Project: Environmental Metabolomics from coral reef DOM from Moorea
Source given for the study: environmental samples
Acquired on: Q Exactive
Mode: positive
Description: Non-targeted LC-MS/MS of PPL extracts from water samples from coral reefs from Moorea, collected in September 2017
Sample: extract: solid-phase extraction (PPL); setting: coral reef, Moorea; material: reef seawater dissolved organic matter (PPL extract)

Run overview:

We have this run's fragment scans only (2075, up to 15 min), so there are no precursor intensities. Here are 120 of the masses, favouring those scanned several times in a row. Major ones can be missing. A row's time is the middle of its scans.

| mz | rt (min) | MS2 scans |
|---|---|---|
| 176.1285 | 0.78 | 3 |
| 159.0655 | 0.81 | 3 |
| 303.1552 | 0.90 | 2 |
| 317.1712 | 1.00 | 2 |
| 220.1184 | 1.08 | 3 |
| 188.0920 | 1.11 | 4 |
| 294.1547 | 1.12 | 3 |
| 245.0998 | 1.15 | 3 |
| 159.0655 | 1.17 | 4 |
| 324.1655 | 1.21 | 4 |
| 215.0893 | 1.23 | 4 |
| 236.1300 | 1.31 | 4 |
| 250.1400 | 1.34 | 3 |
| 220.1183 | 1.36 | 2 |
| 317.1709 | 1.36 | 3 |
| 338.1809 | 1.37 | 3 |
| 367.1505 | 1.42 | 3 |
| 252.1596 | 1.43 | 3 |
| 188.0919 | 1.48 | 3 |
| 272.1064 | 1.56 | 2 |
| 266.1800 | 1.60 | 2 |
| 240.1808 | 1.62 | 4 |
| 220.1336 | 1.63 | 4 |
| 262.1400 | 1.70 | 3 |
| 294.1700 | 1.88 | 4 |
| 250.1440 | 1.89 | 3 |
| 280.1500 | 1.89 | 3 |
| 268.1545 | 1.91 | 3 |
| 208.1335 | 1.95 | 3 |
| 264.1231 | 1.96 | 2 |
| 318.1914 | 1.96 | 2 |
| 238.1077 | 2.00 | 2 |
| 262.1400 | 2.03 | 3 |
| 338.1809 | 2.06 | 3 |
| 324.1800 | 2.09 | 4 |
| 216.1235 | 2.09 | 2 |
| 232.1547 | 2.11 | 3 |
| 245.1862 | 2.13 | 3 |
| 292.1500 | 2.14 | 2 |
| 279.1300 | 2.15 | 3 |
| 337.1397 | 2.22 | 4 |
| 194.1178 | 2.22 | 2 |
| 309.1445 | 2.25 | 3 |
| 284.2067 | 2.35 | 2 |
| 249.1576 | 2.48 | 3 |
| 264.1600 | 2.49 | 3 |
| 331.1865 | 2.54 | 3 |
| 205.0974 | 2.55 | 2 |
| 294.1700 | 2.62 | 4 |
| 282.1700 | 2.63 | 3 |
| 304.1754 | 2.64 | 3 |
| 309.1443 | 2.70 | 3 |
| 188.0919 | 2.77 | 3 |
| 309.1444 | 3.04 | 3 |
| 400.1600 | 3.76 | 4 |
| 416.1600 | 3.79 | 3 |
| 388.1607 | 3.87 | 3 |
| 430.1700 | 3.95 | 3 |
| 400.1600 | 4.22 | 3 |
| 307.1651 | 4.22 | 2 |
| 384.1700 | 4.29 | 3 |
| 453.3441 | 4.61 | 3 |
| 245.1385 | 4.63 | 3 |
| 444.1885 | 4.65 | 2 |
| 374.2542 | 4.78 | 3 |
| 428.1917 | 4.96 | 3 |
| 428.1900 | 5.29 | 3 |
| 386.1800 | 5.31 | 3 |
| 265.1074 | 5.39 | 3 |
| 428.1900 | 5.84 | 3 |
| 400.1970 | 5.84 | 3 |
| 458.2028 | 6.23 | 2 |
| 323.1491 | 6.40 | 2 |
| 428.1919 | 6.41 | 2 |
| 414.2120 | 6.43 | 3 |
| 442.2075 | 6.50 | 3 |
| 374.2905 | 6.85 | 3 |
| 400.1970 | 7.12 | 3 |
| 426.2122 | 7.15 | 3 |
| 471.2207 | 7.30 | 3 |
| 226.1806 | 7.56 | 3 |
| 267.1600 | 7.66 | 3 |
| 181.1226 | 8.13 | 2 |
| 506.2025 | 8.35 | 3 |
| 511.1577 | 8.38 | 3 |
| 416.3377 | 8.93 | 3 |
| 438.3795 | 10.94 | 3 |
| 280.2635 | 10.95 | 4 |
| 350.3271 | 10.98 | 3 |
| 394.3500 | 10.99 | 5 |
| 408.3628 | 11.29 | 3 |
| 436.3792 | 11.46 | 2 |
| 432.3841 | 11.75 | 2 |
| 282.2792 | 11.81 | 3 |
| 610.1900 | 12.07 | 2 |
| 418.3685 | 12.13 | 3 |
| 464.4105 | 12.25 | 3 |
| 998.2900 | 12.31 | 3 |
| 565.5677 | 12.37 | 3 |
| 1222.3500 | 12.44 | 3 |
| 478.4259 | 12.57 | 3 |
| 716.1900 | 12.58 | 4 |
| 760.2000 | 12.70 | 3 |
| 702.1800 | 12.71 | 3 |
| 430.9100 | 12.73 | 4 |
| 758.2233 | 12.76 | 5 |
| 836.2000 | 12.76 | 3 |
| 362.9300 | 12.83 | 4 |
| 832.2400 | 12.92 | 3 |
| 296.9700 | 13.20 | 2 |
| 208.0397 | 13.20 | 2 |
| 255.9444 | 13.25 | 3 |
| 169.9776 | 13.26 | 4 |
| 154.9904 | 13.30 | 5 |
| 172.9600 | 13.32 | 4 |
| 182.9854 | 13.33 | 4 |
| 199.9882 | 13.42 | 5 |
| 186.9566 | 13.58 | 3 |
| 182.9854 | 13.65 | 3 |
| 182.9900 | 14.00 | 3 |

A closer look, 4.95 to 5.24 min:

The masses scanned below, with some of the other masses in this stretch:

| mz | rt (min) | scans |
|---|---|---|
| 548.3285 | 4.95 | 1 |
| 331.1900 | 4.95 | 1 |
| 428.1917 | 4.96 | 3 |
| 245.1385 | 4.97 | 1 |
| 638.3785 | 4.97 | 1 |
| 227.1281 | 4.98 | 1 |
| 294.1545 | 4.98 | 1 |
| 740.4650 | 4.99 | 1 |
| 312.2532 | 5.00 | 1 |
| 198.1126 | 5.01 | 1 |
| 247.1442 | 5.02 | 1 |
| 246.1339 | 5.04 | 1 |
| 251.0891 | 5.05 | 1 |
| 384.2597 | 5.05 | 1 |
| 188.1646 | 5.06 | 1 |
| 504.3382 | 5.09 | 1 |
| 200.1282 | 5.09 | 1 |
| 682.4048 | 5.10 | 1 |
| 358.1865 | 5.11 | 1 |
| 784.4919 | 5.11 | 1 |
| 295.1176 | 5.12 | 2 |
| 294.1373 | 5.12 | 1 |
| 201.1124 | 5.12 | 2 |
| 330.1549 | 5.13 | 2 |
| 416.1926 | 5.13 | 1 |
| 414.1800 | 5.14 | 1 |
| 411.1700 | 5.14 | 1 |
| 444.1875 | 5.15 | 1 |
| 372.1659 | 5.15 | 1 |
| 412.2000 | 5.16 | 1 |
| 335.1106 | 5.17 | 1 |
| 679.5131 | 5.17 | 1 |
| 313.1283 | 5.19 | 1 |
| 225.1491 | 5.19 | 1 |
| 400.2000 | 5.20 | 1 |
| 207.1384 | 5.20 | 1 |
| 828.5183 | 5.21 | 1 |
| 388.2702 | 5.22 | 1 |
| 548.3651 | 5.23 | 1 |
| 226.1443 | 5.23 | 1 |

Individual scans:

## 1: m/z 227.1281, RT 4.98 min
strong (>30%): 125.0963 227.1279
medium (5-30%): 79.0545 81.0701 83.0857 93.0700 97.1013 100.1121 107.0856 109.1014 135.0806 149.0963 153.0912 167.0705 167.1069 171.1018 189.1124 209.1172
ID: Ion formula C12H19O4+; adduct and structure open. Estimated probability 1.00.
Peak assignments: m/z 227.1279 C12H19O4+ (precursor); m/z 209.1172 C12H17O3+; m/z 189.1124 C9H17O4+; m/z 171.1018 C9H15O3+; m/z 167.1069 C10H15O2+; m/z 167.0705 C9H11O3+; m/z 153.0912 C9H13O2+; m/z 149.0963 C10H13O+; m/z 135.0806 C9H11O+; m/z 125.0963 C8H13O+; m/z 109.1014 C8H13+; m/z 107.0856 C8H11+; m/z 97.1013 C7H13+; m/z 93.0700 C7H9+; m/z 83.0857 C6H11+; m/z 81.0701 C6H9+; m/z 79.0545 C6H7+

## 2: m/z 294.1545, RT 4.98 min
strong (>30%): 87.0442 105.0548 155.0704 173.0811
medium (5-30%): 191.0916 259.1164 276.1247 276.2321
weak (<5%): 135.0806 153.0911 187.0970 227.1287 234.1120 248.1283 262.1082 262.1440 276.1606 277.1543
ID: [M+NH4]+ of C12H20O7; best candidate, uncertain: 3R-[3R-(3R-Hydroxybutyryloxy)-butyryloxy)buteric acid, CC(O)CC(=O)OC(C)CC(=O)OC(C)CC(=O)O. Estimated probability 0.68.
Possible structures for C12H20O7 [M+NH4]+ (probability): 3R-[3R-(3R-Hydroxybutyryloxy)-butyryloxy)buteric acid, CC(O)CC(=O)OC(C)CC(=O)OC(C)CC(=O)O 0.68; none of these 0.32
Peak assignments: m/z 191.0916 C8H15O5+; m/z 173.0811 C8H13O4+; m/z 155.0704 C8H11O3+; m/z 105.0548 C4H9O3+; m/z 87.0442 C4H7O2+

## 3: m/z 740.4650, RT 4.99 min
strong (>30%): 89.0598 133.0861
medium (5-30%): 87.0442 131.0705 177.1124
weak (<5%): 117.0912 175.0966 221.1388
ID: Likely HO-PEG16-OH, OCCOCCOCCOCCOCCOCCOCCOCCOCCOCCOCCOCCOCCOCCOCCOCCO (C32H66O17, [M+NH4]+). Estimated probability 0.84.
Possible structures for C32H66O17 [M+NH4]+ (probability): HO-PEG16-OH, OCCOCCOCCOCCOCCOCCOCCOCCOCCOCCOCCOCCOCCOCCOCCOCCO 0.84; none of these 0.16
Peak assignments: m/z 177.1124 C8H17O4+; m/z 133.0861 C6H13O3+; m/z 131.0705 C6H11O3+; m/z 89.0598 C4H9O2+; m/z 87.0442 C4H7O2+

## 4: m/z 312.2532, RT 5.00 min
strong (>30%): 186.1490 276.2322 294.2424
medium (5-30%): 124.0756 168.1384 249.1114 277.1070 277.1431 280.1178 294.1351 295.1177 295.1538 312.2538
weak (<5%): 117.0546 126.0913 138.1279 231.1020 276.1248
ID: C18H34NO3+; most likely C18H33NO3 as [M+H]+. No structure assigned. Estimated probability 0.76.
Peak assignments: m/z 312.2538 C18H34NO3+ (precursor); m/z 294.2424 C18H32NO2+; m/z 276.2322 C18H30NO+; m/z 186.1490 C10H20NO2+; m/z 168.1384 C10H18NO+; m/z 138.1279 C9H16N+; m/z 126.0913 C7H12NO+; m/z 124.0756 C7H10NO+; m/z 117.0546 C5H9O3+

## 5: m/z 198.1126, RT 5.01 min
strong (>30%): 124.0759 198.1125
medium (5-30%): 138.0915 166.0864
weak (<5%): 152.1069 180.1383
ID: C10H16NO3+; most likely C10H15NO3 as [M+H]+. No structure assigned. Estimated probability 0.73.
Peak assignments: m/z 198.1125 C10H16NO3+ (precursor); m/z 166.0864 C9H12NO2+; m/z 138.0915 C8H12NO+; m/z 124.0759 C7H10NO+

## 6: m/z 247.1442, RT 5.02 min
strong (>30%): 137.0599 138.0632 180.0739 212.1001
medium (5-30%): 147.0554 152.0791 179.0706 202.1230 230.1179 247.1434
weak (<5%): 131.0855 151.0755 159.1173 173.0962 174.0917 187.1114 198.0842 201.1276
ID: Best ion formula, uncertain: C14H19N2O2+. Much of the strong signal is not assigned to this ion.

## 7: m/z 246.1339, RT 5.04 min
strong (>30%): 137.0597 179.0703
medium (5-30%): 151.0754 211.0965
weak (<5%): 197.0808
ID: C11H20NO5+; most likely C11H16O5 as [M+NH4]+. No structure assigned. Estimated probability 0.99.
Peak assignments: m/z 211.0965 C11H15O4+; m/z 179.0703 C10H11O3+; m/z 151.0754 C9H11O2+; m/z 137.0597 C8H9O2+

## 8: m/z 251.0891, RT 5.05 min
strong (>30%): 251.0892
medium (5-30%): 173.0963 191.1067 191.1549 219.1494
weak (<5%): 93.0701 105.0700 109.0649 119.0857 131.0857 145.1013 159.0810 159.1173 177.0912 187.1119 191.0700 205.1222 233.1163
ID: Appears at about the same time as scan 7, and together they fit one molecule, C11H16O5, as [M+NH4]+ there and [M+Na]+ here. So this ion is probably C11H16NaO5+.
Peak assignments: m/z 251.0892 C11H16NaO5+ (precursor); m/z 191.0700 C11H11O3+; m/z 177.0912 C11H13O2+; m/z 159.0810 C11H11O+; m/z 131.0857 C10H11+; m/z 119.0857 C9H11+; m/z 109.0649 C7H9O+; m/z 105.0700 C8H9+; m/z 93.0701 C7H9+

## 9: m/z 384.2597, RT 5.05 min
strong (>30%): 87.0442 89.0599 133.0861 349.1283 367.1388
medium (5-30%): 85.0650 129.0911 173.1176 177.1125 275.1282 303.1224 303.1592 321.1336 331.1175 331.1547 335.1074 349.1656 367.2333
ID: C17H38NO8+; most likely C17H34O8 as [M+NH4]+. No structure assigned. Estimated probability 0.99.
Possible structures for C17H34O8 [M+NH4]+ (probability): C=CCOCCOCCOCCOCCOCCOCCOCCO 0.45; C=C(C)OCCOCCOCCOCCOCCOCCOCCO 0.03; none of these 0.52
Peak assignments: m/z 367.2333 C17H35O8+; m/z 177.1125 C8H17O4+; m/z 173.1176 C9H17O3+; m/z 133.0861 C6H13O3+; m/z 129.0911 C7H13O2+; m/z 89.0599 C4H9O2+; m/z 87.0442 C4H7O2+; m/z 85.0650 C5H9O+

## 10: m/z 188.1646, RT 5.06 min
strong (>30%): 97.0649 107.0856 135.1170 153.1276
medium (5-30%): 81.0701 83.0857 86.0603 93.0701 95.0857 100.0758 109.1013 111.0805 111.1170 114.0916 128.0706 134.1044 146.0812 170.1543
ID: Ion formula C10H22NO2+; adduct and structure open. Estimated probability 1.00.
Peak assignments: m/z 170.1543 C10H20NO+; m/z 153.1276 C10H17O+; m/z 135.1170 C10H15+; m/z 114.0916 C6H12NO+; m/z 111.1170 C8H15+; m/z 111.0805 C7H11O+; m/z 109.1013 C8H13+; m/z 107.0856 C8H11+; m/z 100.0758 C5H10NO+; m/z 97.0649 C6H9O+; m/z 95.0857 C7H11+; m/z 93.0701 C7H9+; m/z 86.0603 C4H8NO+; m/z 83.0857 C6H11+; m/z 81.0701 C6H9+

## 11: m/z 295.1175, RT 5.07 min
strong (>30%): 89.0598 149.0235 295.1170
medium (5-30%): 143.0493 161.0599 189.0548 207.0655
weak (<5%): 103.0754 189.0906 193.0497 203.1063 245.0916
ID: Ion formula C15H19O6+; adduct and structure open. Estimated probability 0.92.
Peak assignments: m/z 295.1170 C15H19O6+ (precursor); m/z 207.0655 C11H11O4+; m/z 189.0548 C11H9O3+; m/z 161.0599 C10H9O2+; m/z 149.0235 C8H5O3+; m/z 143.0493 C10H7O+; m/z 89.0598 C4H9O2+

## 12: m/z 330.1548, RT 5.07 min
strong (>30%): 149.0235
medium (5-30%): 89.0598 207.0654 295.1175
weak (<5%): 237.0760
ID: C15H24NO7+; most likely C15H20O7 as [M+NH4]+. No structure assigned. Estimated probability 0.98.
Peak assignments: m/z 295.1175 C15H19O6+; m/z 149.0235 C8H5O3+; m/z 89.0598 C4H9O2+

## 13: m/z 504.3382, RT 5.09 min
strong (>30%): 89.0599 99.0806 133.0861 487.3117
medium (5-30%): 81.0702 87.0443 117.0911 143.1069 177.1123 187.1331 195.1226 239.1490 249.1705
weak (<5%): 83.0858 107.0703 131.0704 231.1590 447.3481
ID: C22H50NO11+; most likely C22H46O11 as [M+NH4]+. No structure assigned. Estimated probability 1.00.
Peak assignments: m/z 487.3117 C22H47O11+; m/z 249.1705 C12H25O5+; m/z 239.1490 C10H23O6+; m/z 231.1590 C12H23O4+; m/z 195.1226 C8H19O5+; m/z 187.1331 C10H19O3+; m/z 177.1123 C8H17O4+; m/z 143.1069 C8H15O2+; m/z 133.0861 C6H13O3+; m/z 131.0704 C6H11O3+; m/z 117.0911 C6H13O2+; m/z 107.0703 C4H11O3+; m/z 99.0806 C6H11O+; m/z 89.0599 C4H9O2+; m/z 87.0443 C4H7O2+; m/z 83.0858 C6H11+; m/z 81.0702 C6H9+

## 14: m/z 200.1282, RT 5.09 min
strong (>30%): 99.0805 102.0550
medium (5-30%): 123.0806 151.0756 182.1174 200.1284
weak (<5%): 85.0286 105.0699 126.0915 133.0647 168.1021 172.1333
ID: Ion formula C10H18NO3+; adduct and structure open. Estimated probability 1.00.
Peak assignments: m/z 200.1284 C10H18NO3+ (precursor); m/z 182.1174 C10H16NO2+; m/z 151.0756 C9H11O2+; m/z 123.0806 C8H11O+; m/z 102.0550 C4H8NO2+; m/z 99.0805 C6H11O+

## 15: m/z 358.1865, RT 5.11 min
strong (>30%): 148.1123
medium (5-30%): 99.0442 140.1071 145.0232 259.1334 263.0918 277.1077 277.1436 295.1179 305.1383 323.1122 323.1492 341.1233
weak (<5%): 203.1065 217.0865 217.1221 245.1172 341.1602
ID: Ion formula C17H28NO7+; adduct and structure open. Estimated probability 0.96.
Peak assignments: m/z 341.1602 C17H25O7+; m/z 323.1492 C17H23O6+; m/z 305.1383 C17H21O5+; m/z 295.1179 C15H19O6+; m/z 277.1436 C16H21O4+; m/z 277.1077 C15H17O5+; m/z 263.0918 C14H15O5+; m/z 259.1334 C16H19O3+; m/z 245.1172 C15H17O3+; m/z 217.1221 C14H17O2+; m/z 99.0442 C5H7O2+

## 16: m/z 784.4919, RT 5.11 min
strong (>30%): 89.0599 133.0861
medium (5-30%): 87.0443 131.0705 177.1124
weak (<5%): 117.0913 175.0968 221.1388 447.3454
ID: Likely HO-PEG17-OH, OCCOCCOCCOCCOCCOCCOCCOCCOCCOCCOCCOCCOCCOCCOCCOCCOCCO (C34H70O18, [M+NH4]+). Estimated probability 0.87. Likely class: Organooxygen compounds.
Possible structures for C34H70O18 [M+NH4]+ (probability): HO-PEG17-OH, OCCOCCOCCOCCOCCOCCOCCOCCOCCOCCOCCOCCOCCOCCOCCOCCOCCO 0.87; none of these 0.13
Peak assignments: m/z 177.1124 C8H17O4+; m/z 133.0861 C6H13O3+; m/z 131.0705 C6H11O3+; m/z 89.0599 C4H9O2+; m/z 87.0443 C4H7O2+

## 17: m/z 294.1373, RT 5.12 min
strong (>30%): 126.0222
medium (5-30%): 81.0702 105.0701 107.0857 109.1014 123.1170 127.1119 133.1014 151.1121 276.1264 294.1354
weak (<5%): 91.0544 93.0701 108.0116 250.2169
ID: Tentatively the lipid FA 10:1;O amide of taurine (C12H23NO5S, [M+H]+). Estimated probability 0.53.
Peak assignments: m/z 294.1354 C12H24NO5S+ (precursor); m/z 276.1264 C12H22NO4S+; m/z 151.1121 C10H15O+; m/z 133.1014 C10H13+; m/z 127.1119 C8H15O+; m/z 126.0222 C2H8NO3S+; m/z 123.1170 C9H15+; m/z 109.1014 C8H13+; m/z 108.0116 C2H6NO2S+; m/z 107.0857 C8H11+; m/z 105.0701 C8H9+; m/z 81.0702 C6H9+

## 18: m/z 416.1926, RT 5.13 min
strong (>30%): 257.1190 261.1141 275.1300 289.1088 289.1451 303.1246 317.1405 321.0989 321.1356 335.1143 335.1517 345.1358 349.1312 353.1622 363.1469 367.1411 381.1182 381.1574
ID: Ion formula C19H30NO9+; adduct and structure open. This scan alone may not settle the call.

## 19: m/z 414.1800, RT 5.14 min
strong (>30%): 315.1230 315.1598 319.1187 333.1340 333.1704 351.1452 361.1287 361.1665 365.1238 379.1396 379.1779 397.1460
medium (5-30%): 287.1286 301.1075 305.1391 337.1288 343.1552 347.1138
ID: Likely metal adduct ion. Estimated probability 0.74.

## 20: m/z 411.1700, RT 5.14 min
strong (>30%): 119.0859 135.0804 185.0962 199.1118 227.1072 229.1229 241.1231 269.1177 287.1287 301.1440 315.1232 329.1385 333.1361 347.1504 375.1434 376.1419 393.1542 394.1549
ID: Likely calcium adduct ion: CaC16H34NO6Cl+. Estimated probability 0.68.

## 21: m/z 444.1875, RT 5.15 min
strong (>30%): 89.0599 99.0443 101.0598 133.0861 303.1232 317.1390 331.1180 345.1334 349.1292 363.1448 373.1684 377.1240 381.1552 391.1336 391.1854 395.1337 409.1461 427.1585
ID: C20H30NO10+; most likely C20H26O10 as [M+NH4]+. No structure assigned. This scan alone may not settle the call. Estimated probability 0.91.
Peak assignments: m/z 395.1337 C19H23O9+; m/z 381.1552 C19H25O8+; m/z 377.1240 C19H21O8+; m/z 363.1448 C19H23O7+; m/z 349.1292 C18H21O7+; m/z 345.1334 C19H21O6+; m/z 331.1180 C18H19O6+; m/z 317.1390 C18H21O5+; m/z 303.1232 C17H19O5+; m/z 133.0861 C6H13O3+; m/z 101.0598 C5H9O2+; m/z 99.0443 C5H7O2+; m/z 89.0599 C4H9O2+

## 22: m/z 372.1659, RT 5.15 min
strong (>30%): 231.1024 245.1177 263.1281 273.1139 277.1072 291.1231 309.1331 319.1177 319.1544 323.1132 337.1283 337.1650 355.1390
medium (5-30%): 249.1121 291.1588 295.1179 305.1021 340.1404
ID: Ion formula C17H26NO8+; adduct and structure open. Estimated probability 1.00.
Peak assignments: m/z 355.1390 C17H23O8+; m/z 340.1404 C16H22NO7+; m/z 337.1283 C17H21O7+; m/z 323.1132 C16H19O7+; m/z 319.1177 C17H19O6+; m/z 309.1331 C16H21O6+; m/z 305.1021 C16H17O6+; m/z 295.1179 C15H19O6+; m/z 291.1231 C16H19O5+; m/z 277.1072 C15H17O5+; m/z 263.1281 C15H19O4+; m/z 249.1121 C14H17O4+; m/z 245.1177 C15H17O3+; m/z 231.1024 C14H15O3+

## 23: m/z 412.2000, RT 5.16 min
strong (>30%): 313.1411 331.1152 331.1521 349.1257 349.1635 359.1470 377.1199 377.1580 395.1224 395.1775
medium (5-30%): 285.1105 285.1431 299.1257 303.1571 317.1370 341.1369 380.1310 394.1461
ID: Unassigned.

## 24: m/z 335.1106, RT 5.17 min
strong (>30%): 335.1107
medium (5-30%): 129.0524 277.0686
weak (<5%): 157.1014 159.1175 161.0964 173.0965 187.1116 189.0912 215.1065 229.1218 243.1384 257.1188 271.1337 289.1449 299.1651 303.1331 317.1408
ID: Comes out with scan 12, and the two masses fit one molecule, C15H20O7, as [M+NH4]+ there and [M+Na]+ here. That would make the ion C15H20NaO7+.
Peak assignments: m/z 335.1107 C15H20NaO7+ (precursor); m/z 277.0686 C12H14NaO6+; m/z 215.1065 C14H15O2+; m/z 187.1116 C13H15O+; m/z 159.1175 C12H15+; m/z 157.1014 C12H13+; m/z 129.0524 C4H10NaO3+

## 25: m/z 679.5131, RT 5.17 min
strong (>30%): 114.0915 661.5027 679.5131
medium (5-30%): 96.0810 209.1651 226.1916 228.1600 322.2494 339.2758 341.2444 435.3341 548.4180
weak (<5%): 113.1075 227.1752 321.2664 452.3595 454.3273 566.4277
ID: Best ion formula, uncertain: C36H67N6O6+. This scan alone may not settle the call. Estimated probability 0.88.
Peak assignments: m/z 679.5131 C36H67N6O6+ (precursor); m/z 661.5027 C36H65N6O5+; m/z 566.4277 C30H56N5O5+; m/z 548.4180 C30H54N5O4+; m/z 454.3273 C24H44N3O5+; m/z 452.3595 C24H46N5O3+; m/z 435.3341 C24H43N4O3+; m/z 339.2758 C18H35N4O2+; m/z 322.2494 C18H32N3O2+; m/z 228.1600 C12H22NO3+; m/z 227.1752 C12H23N2O2+; m/z 226.1916 C12H24N3O+; m/z 209.1651 C12H21N2O+; m/z 114.0915 C6H12NO+; m/z 113.1075 C6H13N2+; m/z 96.0810 C6H10N+

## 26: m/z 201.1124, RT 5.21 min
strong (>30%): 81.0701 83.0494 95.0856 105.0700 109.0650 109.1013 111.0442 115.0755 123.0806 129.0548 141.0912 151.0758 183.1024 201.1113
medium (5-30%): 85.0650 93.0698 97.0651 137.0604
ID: Ion formula C10H17O4+; adduct and structure open. Estimated probability 1.00.
Peak assignments: m/z 201.1113 C10H17O4+ (precursor); m/z 183.1024 C10H15O3+; m/z 151.0758 C9H11O2+; m/z 141.0912 C8H13O2+; m/z 137.0604 C8H9O2+; m/z 129.0548 C6H9O3+; m/z 123.0806 C8H11O+; m/z 115.0755 C6H11O2+; m/z 111.0442 C6H7O2+; m/z 109.1013 C8H13+; m/z 109.0650 C7H9O+; m/z 105.0700 C8H9+; m/z 97.0651 C6H9O+; m/z 95.0856 C7H11+; m/z 93.0698 C7H9+; m/z 85.0650 C5H9O+; m/z 83.0494 C5H7O+; m/z 81.0701 C6H9+

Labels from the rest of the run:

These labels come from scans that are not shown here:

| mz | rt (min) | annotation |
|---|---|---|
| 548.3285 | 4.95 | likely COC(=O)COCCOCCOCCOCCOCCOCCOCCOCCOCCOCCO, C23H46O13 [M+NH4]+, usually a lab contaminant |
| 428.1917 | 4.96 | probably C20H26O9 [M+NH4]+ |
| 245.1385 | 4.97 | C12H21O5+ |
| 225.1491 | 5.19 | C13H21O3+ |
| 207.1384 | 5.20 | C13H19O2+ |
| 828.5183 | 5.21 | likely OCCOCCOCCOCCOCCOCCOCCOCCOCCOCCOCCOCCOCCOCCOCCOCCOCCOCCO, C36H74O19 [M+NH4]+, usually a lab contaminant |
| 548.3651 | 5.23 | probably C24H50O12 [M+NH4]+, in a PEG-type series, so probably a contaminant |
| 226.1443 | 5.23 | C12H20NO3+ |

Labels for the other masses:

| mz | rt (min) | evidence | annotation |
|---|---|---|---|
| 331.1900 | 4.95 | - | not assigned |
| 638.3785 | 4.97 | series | likely a PEG-type polymer or detergent, one of a series with steps of C2H4O |
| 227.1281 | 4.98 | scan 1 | C12H19O4+ |
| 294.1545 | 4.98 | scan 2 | tentatively 3R-[3R-(3R-Hydroxybutyryloxy)-butyryloxy)buteric acid, C12H20O7 [M+NH4]+ |
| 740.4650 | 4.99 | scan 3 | likely HO-PEG16-OH, C32H66O17 [M+NH4]+, usually a lab contaminant |
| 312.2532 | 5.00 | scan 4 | probably C18H33NO3 [M+H]+ |
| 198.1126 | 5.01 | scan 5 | probably C10H15NO3 [M+H]+ |
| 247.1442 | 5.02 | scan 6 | tentatively C14H19N2O2+ (the spectrum may be mixed) |
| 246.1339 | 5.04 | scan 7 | probably C11H16O5 [M+NH4]+ |
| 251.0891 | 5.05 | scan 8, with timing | probably [M+Na]+ of the molecule that gives 246.1339 (C11H16O5) |
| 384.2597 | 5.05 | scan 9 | probably C17H34O8 [M+NH4]+, in a PEG-type series, so probably a contaminant |
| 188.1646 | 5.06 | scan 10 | C10H22NO2+ |
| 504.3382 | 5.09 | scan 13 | probably C22H46O11 [M+NH4]+, in a PEG-type series, so probably a contaminant |
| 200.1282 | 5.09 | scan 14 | C10H18NO3+ |
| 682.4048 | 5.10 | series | likely a PEG-type polymer or detergent, one of a series with steps of C2H4O |
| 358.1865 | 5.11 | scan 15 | C17H28NO7+ |
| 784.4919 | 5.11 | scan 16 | likely HO-PEG17-OH, C34H70O18 [M+NH4]+, usually a lab contaminant |
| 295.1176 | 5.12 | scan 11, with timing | probably [M+H-H2O]+ of the molecule that gives 330.1549 (C15H20O7) |
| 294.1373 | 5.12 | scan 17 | tentatively FA 10:1;O amide of taurine, C12H23NO5S [M+H]+ |
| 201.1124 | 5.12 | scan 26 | C10H17O4+ |
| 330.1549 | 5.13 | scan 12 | probably C15H20O7 [M+NH4]+ |
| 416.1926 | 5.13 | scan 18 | probably C19H30NO9+ |
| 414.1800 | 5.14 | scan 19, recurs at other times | probably a metal adduct ion (perhaps background, or a peak's tail) |
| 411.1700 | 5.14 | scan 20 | probably a calcium adduct ion |
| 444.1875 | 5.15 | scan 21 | probably C20H26O10 [M+NH4]+ |
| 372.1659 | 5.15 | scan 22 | C17H26NO8+ |
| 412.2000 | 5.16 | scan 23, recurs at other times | not assigned (perhaps background, or a peak's tail) |
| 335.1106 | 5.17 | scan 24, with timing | probably [M+Na]+ of the molecule that gives 330.1549 (C15H20O7) |
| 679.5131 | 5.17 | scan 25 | tentatively C36H67N6O6+ |
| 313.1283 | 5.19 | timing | probably [M+H]+ of the molecule that gives 330.1549 (C15H20O7) |
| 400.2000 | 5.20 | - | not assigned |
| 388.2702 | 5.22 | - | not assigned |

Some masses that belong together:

- At 5.04 min, 2 masses probably come from one molecule, C11H16O5: 246.1339 [M+NH4]+ and 251.0891 [M+Na]+.
- At 5.13 min, 4 masses probably come from one molecule, C15H20O7: 330.1549 [M+NH4]+, 313.1283 [M+H]+, 335.1106 [M+Na]+ and 295.1176 [M+H-H2O]+.